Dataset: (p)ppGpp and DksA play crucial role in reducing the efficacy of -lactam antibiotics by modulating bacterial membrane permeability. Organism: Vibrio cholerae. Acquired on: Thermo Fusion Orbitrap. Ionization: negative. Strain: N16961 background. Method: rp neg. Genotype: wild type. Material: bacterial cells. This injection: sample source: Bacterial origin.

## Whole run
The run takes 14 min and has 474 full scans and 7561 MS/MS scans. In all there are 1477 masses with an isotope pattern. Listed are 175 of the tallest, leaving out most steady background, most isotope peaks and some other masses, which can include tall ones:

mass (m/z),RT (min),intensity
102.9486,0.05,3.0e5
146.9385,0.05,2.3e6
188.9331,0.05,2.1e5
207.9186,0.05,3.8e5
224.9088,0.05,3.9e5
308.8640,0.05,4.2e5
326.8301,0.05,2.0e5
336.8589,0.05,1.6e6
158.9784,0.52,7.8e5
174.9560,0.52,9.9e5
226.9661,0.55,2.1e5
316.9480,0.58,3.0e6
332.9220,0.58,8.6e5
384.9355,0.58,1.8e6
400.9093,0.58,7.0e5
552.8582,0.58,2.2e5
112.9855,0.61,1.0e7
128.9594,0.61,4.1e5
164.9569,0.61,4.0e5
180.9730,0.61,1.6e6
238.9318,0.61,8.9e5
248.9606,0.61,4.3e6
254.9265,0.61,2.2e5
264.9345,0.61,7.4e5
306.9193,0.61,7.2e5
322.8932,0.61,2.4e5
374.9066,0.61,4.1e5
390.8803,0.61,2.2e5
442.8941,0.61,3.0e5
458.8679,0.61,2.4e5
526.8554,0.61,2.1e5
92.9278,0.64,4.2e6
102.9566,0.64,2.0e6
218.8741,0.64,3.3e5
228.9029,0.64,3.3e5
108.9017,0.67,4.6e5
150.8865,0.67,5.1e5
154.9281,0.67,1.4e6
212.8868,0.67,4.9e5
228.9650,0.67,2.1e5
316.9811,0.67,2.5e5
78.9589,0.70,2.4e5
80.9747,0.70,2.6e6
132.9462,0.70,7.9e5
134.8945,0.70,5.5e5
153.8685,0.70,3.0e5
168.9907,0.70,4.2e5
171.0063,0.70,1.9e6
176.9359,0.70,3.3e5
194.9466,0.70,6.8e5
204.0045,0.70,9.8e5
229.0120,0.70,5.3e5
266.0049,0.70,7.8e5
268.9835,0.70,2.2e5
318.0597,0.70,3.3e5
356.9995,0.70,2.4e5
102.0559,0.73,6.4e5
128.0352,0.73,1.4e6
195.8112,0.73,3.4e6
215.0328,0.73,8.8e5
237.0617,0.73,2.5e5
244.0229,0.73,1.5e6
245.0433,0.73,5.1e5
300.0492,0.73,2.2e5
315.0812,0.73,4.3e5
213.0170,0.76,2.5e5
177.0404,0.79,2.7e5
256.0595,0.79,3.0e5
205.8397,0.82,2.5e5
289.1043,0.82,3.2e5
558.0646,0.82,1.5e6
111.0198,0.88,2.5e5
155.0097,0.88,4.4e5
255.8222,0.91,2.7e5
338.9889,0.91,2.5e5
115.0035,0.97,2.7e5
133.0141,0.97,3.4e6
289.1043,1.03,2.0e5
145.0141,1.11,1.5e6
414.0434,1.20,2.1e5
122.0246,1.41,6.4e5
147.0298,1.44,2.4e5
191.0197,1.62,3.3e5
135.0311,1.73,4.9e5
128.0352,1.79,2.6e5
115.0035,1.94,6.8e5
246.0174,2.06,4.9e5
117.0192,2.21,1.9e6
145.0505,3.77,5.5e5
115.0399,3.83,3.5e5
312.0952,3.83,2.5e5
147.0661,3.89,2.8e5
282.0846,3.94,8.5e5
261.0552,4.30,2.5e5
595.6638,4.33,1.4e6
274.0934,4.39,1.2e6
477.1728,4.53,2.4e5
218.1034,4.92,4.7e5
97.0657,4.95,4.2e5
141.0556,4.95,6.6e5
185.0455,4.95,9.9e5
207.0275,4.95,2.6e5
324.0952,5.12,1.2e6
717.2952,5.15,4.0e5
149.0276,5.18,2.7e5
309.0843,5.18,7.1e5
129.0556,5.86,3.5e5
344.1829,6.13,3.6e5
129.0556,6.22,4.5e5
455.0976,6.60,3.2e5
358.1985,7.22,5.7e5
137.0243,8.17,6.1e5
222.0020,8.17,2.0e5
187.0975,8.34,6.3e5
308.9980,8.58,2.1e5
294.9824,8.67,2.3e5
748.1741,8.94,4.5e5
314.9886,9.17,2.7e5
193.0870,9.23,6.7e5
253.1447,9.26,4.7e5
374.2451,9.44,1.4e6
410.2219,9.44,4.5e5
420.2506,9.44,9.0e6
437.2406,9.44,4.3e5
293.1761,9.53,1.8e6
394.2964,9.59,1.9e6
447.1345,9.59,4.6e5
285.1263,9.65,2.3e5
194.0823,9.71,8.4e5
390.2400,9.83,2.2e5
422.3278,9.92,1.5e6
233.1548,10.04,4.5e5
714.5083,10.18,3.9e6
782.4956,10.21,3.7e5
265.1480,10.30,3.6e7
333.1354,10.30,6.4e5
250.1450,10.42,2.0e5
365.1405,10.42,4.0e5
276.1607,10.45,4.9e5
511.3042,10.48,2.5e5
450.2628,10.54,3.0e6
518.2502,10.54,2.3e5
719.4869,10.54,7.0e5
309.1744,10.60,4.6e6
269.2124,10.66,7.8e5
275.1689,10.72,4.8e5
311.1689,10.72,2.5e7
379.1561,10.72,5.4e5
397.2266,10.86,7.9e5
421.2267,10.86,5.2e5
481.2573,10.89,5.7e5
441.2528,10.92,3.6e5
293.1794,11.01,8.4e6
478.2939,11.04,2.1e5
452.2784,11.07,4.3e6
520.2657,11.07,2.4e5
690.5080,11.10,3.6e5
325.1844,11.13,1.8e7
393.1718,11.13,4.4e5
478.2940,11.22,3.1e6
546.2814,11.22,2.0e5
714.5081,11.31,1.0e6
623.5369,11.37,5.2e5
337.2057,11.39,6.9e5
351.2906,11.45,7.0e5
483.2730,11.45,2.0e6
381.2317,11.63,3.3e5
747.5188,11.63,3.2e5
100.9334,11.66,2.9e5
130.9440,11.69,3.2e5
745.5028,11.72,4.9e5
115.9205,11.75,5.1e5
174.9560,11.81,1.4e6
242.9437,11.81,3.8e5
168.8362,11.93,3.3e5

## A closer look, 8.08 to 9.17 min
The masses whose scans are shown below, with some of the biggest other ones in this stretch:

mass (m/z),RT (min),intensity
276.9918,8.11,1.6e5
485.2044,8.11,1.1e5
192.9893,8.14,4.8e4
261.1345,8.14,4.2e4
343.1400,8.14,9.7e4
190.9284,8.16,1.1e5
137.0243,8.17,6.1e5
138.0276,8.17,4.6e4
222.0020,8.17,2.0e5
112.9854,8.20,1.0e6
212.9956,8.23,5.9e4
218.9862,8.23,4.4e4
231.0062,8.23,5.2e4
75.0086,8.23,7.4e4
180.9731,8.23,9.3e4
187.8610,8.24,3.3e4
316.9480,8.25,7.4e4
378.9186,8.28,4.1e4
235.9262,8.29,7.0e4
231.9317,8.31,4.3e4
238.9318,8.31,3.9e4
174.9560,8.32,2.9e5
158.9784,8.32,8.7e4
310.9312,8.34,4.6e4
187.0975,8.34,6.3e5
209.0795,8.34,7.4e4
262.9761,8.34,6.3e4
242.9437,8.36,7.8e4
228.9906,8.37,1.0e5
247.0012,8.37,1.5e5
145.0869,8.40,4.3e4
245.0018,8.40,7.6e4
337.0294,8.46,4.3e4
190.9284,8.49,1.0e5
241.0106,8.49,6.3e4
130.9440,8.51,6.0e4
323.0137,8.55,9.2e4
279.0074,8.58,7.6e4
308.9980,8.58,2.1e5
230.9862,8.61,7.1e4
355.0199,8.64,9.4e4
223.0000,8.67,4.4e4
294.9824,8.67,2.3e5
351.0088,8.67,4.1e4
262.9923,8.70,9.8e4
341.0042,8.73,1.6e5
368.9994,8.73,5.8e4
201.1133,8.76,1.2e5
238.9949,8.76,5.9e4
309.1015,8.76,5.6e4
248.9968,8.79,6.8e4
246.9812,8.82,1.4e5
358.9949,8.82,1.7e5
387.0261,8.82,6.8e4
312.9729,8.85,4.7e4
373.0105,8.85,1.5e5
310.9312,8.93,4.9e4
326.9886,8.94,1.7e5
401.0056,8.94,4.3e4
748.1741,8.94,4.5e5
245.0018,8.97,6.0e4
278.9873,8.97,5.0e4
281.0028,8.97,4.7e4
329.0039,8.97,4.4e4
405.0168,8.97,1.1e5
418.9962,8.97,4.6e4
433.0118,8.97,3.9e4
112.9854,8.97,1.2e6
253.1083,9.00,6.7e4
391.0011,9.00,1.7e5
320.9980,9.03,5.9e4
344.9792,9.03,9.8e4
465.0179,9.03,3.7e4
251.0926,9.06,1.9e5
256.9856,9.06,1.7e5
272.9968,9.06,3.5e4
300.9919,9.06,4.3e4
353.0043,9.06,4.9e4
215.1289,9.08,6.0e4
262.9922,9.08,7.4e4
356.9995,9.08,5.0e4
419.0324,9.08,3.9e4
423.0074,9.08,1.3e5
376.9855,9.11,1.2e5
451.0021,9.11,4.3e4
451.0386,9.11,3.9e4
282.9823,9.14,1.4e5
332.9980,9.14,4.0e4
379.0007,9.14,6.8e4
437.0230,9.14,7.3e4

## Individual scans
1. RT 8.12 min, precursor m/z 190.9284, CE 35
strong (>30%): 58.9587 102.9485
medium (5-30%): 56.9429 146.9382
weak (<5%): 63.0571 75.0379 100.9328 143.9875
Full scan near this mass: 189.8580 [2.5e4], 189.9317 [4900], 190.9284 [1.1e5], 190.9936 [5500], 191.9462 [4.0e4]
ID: Reads as inorganic or metal-containing ion. Confidence 0.80.

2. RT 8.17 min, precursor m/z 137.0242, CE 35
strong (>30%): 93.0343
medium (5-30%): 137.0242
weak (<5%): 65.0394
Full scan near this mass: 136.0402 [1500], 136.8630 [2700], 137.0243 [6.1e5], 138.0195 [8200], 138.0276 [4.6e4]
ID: [M-H]- of C7H6O3; best candidate, uncertain: Salicylic acid, O=C(O)c1ccccc1O. Confidence 0.54.
Fragment ions: m/z 137.0242 C7H5O3- (precursor); m/z 93.0343 C6H5O- (CO2 lost)
Structure candidates for C7H6O3 [M-H]-, most likely first: Salicylic acid, O=C(O)c1ccccc1O (0.54); 4-Hydroxybenzoic acid, O=C(O)c1ccc(O)cc1 (0.13); 5-oxocyclohexa-1,3-diene-1-carboxylic acid, O=C1C=CC=C(C(=O)O)C1 (0.04); other (0.29)

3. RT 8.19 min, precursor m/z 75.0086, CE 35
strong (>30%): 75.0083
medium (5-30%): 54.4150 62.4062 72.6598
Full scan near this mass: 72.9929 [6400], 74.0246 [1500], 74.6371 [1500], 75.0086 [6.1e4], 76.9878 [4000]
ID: Best ion formula, uncertain: C2H3O3-. A better scan would help confirm this.

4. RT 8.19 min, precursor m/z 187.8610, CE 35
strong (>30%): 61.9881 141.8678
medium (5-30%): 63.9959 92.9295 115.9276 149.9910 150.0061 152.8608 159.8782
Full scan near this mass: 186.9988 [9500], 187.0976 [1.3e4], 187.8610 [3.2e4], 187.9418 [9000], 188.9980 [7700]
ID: Reads as inorganic or metal-containing ion. Confidence 0.80.

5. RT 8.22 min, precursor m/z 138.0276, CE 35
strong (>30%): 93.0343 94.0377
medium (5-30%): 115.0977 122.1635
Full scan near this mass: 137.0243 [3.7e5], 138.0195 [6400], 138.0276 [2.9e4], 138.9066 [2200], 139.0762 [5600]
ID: The ion is C7H5O3-. What was isolated is the M+1 isotope of that ion.

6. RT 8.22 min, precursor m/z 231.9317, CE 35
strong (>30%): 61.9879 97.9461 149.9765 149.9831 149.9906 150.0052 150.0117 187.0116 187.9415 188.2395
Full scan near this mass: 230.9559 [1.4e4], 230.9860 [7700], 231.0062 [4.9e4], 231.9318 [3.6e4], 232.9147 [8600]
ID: Reads as inorganic or metal-containing ion. A better scan would help confirm this. Confidence 0.78.

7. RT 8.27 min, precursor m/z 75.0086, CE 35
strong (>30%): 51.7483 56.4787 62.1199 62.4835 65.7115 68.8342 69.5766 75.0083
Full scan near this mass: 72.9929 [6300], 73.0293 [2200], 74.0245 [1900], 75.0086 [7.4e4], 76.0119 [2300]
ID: Best ion formula, uncertain: C2H3O3-. A better scan would help confirm this. Some main peaks are unassigned, so the spectrum may be mixed.

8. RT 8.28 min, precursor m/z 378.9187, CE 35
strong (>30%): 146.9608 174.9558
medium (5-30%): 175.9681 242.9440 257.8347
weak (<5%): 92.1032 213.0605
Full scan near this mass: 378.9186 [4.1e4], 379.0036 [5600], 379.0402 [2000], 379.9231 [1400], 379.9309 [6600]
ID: Reads as inorganic or metal-containing ion. Confidence 0.80.

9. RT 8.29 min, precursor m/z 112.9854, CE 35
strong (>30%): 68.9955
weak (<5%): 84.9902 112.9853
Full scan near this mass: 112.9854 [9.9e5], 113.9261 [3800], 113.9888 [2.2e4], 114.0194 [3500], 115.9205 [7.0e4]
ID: [M-H]- of C2HF3O2, probably Trifluoroacetic acid, O=C(O)C(F)(F)F. Confidence 0.81. Likely class: Carboxylic acids and derivatives.
Fragment ions: m/z 112.9853 C2F3O2- (precursor); m/z 68.9955 CF3- (CO2 lost)
Structure candidates for C2HF3O2 [M-H]-, most likely first: Trifluoroacetic acid, O=C(O)C(F)(F)F (0.81); other (0.19)

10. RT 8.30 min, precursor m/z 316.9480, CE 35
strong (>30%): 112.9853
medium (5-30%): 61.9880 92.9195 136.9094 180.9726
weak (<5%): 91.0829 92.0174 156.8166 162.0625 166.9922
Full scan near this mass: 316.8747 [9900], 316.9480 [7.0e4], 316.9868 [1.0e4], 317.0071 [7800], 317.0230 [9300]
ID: Reads as inorganic or metal-containing ion. Confidence 0.80.

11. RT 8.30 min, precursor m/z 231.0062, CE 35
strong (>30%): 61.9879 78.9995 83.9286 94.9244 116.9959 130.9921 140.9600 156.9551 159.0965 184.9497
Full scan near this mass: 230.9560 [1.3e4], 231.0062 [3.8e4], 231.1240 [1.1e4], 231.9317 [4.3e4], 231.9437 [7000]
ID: Reads as inorganic or metal-containing ion. A better scan would help confirm this. Confidence 0.78.

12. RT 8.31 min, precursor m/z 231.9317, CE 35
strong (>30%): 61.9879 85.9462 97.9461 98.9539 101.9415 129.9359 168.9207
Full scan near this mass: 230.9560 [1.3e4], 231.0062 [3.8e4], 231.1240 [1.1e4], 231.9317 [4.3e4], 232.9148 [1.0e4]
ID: Reads as inorganic or metal-containing ion. A better scan would help confirm this. Confidence 0.78.

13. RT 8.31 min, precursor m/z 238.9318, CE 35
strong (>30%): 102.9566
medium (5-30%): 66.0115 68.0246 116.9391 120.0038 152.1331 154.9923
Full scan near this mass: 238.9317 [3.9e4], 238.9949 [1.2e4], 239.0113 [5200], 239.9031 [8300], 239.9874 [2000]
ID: Reads as inorganic or metal-containing ion. A better scan would help confirm this. Confidence 0.78.

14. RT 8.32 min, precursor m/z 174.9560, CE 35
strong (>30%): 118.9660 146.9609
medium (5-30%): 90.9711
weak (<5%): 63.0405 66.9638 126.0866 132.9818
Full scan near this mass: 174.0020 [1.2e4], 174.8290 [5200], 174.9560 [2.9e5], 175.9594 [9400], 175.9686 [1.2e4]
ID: Likely calcium adduct ion: CaC3H3O6-. Confidence 0.89.

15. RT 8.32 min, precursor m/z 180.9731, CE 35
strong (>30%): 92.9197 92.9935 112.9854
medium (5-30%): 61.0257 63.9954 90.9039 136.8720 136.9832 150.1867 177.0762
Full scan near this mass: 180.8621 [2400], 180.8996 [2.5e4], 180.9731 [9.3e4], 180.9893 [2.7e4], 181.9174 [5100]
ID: [M-H+HCOONa]- of C2HF3O2, probably Trifluoroacetic acid, O=C(O)C(F)(F)F. Confidence 0.74. Likely class: Carboxylic acids and derivatives. Another ion of the same compound would help confirm this.
Fragment ions: m/z 136.9832 C2HF3NaO2- (CO2 lost); m/z 112.9854 C2F3O2- (CHNaO2 lost)

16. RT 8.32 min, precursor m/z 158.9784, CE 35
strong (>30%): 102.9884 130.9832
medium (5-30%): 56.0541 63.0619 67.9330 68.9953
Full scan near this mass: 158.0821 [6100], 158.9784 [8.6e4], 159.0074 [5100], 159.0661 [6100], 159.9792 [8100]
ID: Likely magnesium adduct ion: MgC3H3O6-. A better scan would help confirm this. Confidence 0.84.

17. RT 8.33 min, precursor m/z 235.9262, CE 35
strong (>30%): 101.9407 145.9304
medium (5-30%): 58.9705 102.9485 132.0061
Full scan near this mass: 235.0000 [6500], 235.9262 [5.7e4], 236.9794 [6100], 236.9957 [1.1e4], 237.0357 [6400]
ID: Reads as inorganic or metal-containing ion. Confidence 0.80.

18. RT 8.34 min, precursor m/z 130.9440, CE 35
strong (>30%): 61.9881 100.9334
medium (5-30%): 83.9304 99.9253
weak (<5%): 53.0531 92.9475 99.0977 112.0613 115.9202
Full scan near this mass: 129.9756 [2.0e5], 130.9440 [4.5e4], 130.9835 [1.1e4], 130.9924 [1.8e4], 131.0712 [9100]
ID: Reads as inorganic or metal-containing ion. Confidence 0.80.

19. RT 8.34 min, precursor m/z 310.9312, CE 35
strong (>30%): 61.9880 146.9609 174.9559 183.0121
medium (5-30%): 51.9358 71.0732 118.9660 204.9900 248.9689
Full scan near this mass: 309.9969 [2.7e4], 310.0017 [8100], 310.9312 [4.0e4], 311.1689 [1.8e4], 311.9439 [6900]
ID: Reads as inorganic or metal-containing ion. Confidence 0.80.

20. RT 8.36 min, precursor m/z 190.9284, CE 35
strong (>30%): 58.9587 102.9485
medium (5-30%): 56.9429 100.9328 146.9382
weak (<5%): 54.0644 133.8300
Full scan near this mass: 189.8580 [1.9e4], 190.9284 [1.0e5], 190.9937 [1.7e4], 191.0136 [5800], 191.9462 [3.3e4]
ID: Reads as inorganic or metal-containing ion. Confidence 0.80.

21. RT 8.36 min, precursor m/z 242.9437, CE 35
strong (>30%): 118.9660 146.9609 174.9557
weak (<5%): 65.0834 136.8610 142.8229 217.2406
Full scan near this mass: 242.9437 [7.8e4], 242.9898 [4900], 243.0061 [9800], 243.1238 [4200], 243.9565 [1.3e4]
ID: Reads as inorganic or metal-containing ion. A better scan would help confirm this. Confidence 0.78.

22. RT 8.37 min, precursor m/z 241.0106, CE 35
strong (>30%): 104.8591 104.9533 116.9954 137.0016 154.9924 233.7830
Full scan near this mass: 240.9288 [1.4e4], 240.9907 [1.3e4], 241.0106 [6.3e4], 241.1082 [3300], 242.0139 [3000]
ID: Likely formula C6H5F7O2 ([M-H]-, ion C6H4F7O2-). Confidence 0.77.
Fragment ions: m/z 154.9924 C5F5-; m/z 137.0016 C5HF4-; m/z 116.9954 C5F3-
Structure candidates for C6H5F7O2 [M-H]-, most likely first: 3-3-FTCA, O=C(O)CCC(F)(F)C(F)(F)C(F)(F)F (0.21); 2,2,3,3,4,4,5-heptafluorohexanoic acid, CC(F)C(F)(F)C(F)(F)C(F)(F)C(=O)O (0.07); other (0.72)

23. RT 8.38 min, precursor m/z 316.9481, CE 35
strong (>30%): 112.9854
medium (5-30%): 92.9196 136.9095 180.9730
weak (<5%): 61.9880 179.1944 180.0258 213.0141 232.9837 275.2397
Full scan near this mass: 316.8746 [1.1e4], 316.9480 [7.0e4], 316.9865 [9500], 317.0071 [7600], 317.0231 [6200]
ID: Reads as inorganic or metal-containing ion. Confidence 0.80.

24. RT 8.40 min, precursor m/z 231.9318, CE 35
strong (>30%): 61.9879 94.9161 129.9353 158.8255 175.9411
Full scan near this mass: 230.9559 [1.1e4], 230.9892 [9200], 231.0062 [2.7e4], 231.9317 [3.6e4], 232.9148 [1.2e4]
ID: Reads as inorganic or metal-containing ion. Confidence 0.65.

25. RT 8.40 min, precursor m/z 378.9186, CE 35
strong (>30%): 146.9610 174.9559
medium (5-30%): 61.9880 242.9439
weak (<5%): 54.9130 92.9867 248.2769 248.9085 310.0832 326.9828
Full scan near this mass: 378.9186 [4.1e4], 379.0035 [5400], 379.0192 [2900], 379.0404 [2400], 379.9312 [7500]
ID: Reads as inorganic or metal-containing ion. Confidence 0.80.

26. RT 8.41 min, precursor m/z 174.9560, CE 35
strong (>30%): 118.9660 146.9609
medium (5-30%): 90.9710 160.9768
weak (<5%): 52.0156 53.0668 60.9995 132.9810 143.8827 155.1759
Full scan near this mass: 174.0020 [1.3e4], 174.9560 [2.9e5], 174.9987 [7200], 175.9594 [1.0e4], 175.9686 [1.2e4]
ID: Likely calcium adduct ion: CaC3H3O6-. Confidence 0.89.

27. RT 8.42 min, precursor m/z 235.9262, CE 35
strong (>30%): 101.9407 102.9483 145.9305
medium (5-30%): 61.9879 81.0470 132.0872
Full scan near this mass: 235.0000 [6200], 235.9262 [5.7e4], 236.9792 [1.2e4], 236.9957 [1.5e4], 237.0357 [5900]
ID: Reads as inorganic or metal-containing ion. Confidence 0.80.

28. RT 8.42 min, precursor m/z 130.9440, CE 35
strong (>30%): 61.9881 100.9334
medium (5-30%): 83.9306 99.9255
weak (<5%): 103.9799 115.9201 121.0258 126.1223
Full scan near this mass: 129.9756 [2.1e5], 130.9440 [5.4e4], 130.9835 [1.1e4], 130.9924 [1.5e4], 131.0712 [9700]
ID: Reads as inorganic or metal-containing ion. Confidence 0.80.

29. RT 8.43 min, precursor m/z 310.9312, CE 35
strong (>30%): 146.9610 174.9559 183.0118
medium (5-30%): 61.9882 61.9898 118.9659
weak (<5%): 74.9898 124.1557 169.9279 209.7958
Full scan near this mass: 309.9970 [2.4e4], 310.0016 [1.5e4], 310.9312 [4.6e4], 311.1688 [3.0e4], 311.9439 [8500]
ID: Reads as inorganic or metal-containing ion. Confidence 0.80.

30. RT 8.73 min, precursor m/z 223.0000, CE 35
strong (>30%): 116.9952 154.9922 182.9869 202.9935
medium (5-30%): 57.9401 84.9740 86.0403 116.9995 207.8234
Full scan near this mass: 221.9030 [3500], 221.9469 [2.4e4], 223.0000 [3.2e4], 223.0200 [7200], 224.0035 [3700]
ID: Best ion formula, uncertain: C6H2F7O-. Another ion of the same compound would help confirm this. Confidence 0.86.
Fragment ions: m/z 202.9935 C6HF6O- (HF lost); m/z 154.9922 C5F5- (CH2F2O lost); m/z 116.9952 C5F3-

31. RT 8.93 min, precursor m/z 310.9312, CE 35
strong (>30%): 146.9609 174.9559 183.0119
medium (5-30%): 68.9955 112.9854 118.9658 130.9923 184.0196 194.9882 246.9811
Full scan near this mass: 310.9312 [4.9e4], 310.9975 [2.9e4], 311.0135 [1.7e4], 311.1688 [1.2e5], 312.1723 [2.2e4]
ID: Reads as inorganic or metal-containing ion. A better scan would help confirm this. Confidence 0.78. The spectrum may be mixed.

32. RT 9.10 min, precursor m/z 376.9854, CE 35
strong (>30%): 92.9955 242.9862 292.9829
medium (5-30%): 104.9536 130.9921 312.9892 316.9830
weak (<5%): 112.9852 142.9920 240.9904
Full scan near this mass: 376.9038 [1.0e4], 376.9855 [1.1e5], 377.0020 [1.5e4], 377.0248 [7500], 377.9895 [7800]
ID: Reads as inorganic or metal-containing ion. Confidence 0.80.

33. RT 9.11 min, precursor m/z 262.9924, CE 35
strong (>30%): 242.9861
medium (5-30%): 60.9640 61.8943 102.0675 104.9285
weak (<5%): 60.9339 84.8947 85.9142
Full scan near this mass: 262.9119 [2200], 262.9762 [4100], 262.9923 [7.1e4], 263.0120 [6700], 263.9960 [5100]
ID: Reads as inorganic or metal-containing ion. Confidence 0.80.

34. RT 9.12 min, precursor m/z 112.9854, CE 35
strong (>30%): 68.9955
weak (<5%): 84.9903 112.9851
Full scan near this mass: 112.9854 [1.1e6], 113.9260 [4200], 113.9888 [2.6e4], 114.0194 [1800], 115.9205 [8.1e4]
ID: [M-H]- of C2HF3O2, probably Trifluoroacetic acid, O=C(O)C(F)(F)F. Confidence 0.81.
Fragment ions: m/z 112.9851 C2F3O2- (precursor); m/z 68.9955 CF3- (CO2 lost)
Structure candidates for C2HF3O2 [M-H]-, most likely first: Trifluoroacetic acid, O=C(O)C(F)(F)F (0.81); other (0.19)

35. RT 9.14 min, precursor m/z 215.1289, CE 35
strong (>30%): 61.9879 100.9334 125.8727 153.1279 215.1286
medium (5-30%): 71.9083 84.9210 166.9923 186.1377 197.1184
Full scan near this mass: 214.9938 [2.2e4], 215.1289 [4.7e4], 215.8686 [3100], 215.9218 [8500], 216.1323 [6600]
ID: The ion is C11H19O4-. Some main peaks are unassigned, so the spectrum may be mixed.

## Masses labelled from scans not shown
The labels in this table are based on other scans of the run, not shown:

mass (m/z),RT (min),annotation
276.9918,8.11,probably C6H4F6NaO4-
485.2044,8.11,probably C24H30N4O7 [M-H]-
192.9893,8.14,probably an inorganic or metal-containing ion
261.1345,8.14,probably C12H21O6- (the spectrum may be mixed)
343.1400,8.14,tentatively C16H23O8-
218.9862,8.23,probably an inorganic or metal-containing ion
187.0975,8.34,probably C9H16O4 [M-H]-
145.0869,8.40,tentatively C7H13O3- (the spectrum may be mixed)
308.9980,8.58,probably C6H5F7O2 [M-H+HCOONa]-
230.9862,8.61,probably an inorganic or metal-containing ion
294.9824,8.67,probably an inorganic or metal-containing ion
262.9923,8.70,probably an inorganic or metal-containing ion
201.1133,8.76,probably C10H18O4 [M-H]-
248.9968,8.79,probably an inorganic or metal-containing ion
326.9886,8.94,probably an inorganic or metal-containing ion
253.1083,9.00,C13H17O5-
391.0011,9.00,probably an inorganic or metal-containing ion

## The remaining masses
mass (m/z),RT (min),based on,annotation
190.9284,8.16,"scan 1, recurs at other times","probably an inorganic or metal-containing ion (perhaps background, or a peak's tail)"
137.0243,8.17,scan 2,"tentatively Salicylic acid, C7H6O3 [M-H]-"
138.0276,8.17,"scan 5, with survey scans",probably an isotope peak of 137.0243
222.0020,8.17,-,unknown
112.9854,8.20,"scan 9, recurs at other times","likely Trifluoroacetic acid, C2HF3O2 [M-H]-, usually a lab contaminant (perhaps background, or a peak's tail)"
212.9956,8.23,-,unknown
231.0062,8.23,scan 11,probably an inorganic or metal-containing ion
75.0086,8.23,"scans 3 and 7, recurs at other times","tentatively C2H3O3- (perhaps background, or a peak's tail)"
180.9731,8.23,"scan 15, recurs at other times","likely Trifluoroacetic acid, C2HF3O2 [M-H+HCOONa]-, usually a lab contaminant (perhaps background, or a peak's tail)"
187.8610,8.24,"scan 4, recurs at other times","probably an inorganic or metal-containing ion (perhaps background, or a peak's tail)"
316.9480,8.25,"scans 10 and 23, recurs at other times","probably an inorganic or metal-containing ion (perhaps background, or a peak's tail)"
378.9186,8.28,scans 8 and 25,probably an inorganic or metal-containing ion
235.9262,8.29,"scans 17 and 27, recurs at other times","probably an inorganic or metal-containing ion (perhaps background, or a peak's tail)"
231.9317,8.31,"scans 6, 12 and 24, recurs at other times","probably an inorganic or metal-containing ion (perhaps background, or a peak's tail)"
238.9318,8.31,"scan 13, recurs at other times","probably an inorganic or metal-containing ion (perhaps background, or a peak's tail)"
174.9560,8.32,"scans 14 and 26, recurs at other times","probably a calcium adduct ion (perhaps background, or a peak's tail)"
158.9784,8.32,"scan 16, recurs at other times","probably a magnesium adduct ion (perhaps background, or a peak's tail)"
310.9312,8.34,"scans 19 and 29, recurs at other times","probably an inorganic or metal-containing ion (perhaps background, or a peak's tail)"
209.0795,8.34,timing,probably [M+Na-2H]- of the molecule that gives 187.0975 (C9H16O4)
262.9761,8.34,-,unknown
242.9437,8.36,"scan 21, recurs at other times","probably an inorganic or metal-containing ion (perhaps background, or a peak's tail)"
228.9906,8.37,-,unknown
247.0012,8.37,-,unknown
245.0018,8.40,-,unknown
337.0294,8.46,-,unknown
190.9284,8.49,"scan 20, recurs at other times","probably an inorganic or metal-containing ion (perhaps background, or a peak's tail)"
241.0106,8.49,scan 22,probably C6H5F7O2 [M-H]-
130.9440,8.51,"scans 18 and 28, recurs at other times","probably an inorganic or metal-containing ion (perhaps background, or a peak's tail)"
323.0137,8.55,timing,probably [M-H+CH3COONa]- of the molecule that gives 308.9980 (C6H5F7O2)
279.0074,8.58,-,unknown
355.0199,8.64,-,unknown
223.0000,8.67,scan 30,tentatively C6H2F7O-
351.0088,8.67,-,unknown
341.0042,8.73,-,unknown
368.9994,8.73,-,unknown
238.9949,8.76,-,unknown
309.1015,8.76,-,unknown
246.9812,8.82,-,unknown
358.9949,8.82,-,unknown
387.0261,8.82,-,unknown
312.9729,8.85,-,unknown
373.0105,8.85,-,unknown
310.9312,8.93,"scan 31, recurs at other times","probably an inorganic or metal-containing ion (perhaps background, or a peak's tail)"
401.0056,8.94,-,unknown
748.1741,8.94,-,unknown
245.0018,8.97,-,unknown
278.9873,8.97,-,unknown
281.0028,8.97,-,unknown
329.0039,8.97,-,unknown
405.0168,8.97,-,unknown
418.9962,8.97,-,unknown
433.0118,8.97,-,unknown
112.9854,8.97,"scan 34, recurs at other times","likely Trifluoroacetic acid, C2HF3O2 [M-H]-, usually a lab contaminant (perhaps background, or a peak's tail)"
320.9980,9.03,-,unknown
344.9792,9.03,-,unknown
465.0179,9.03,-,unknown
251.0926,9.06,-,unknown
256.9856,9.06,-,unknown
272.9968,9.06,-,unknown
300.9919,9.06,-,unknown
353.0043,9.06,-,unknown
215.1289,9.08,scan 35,probably C11H19O4- (the spectrum may be mixed)
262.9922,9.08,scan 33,probably an inorganic or metal-containing ion
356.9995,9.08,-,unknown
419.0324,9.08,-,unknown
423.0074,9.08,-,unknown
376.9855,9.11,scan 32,probably an inorganic or metal-containing ion
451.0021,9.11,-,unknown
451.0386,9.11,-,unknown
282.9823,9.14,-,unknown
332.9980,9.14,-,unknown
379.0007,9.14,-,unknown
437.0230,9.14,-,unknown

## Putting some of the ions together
- At 8.34 min, 2 masses probably come from one molecule, C9H16O4: 187.0975 [M-H]- and 209.0795 [M+Na-2H]-.
- At 8.58 min, 2 masses probably come from one molecule, C6H5F7O2: 308.9980 [M-H+HCOONa]- and 323.0137 [M-H+CH3COONa]-.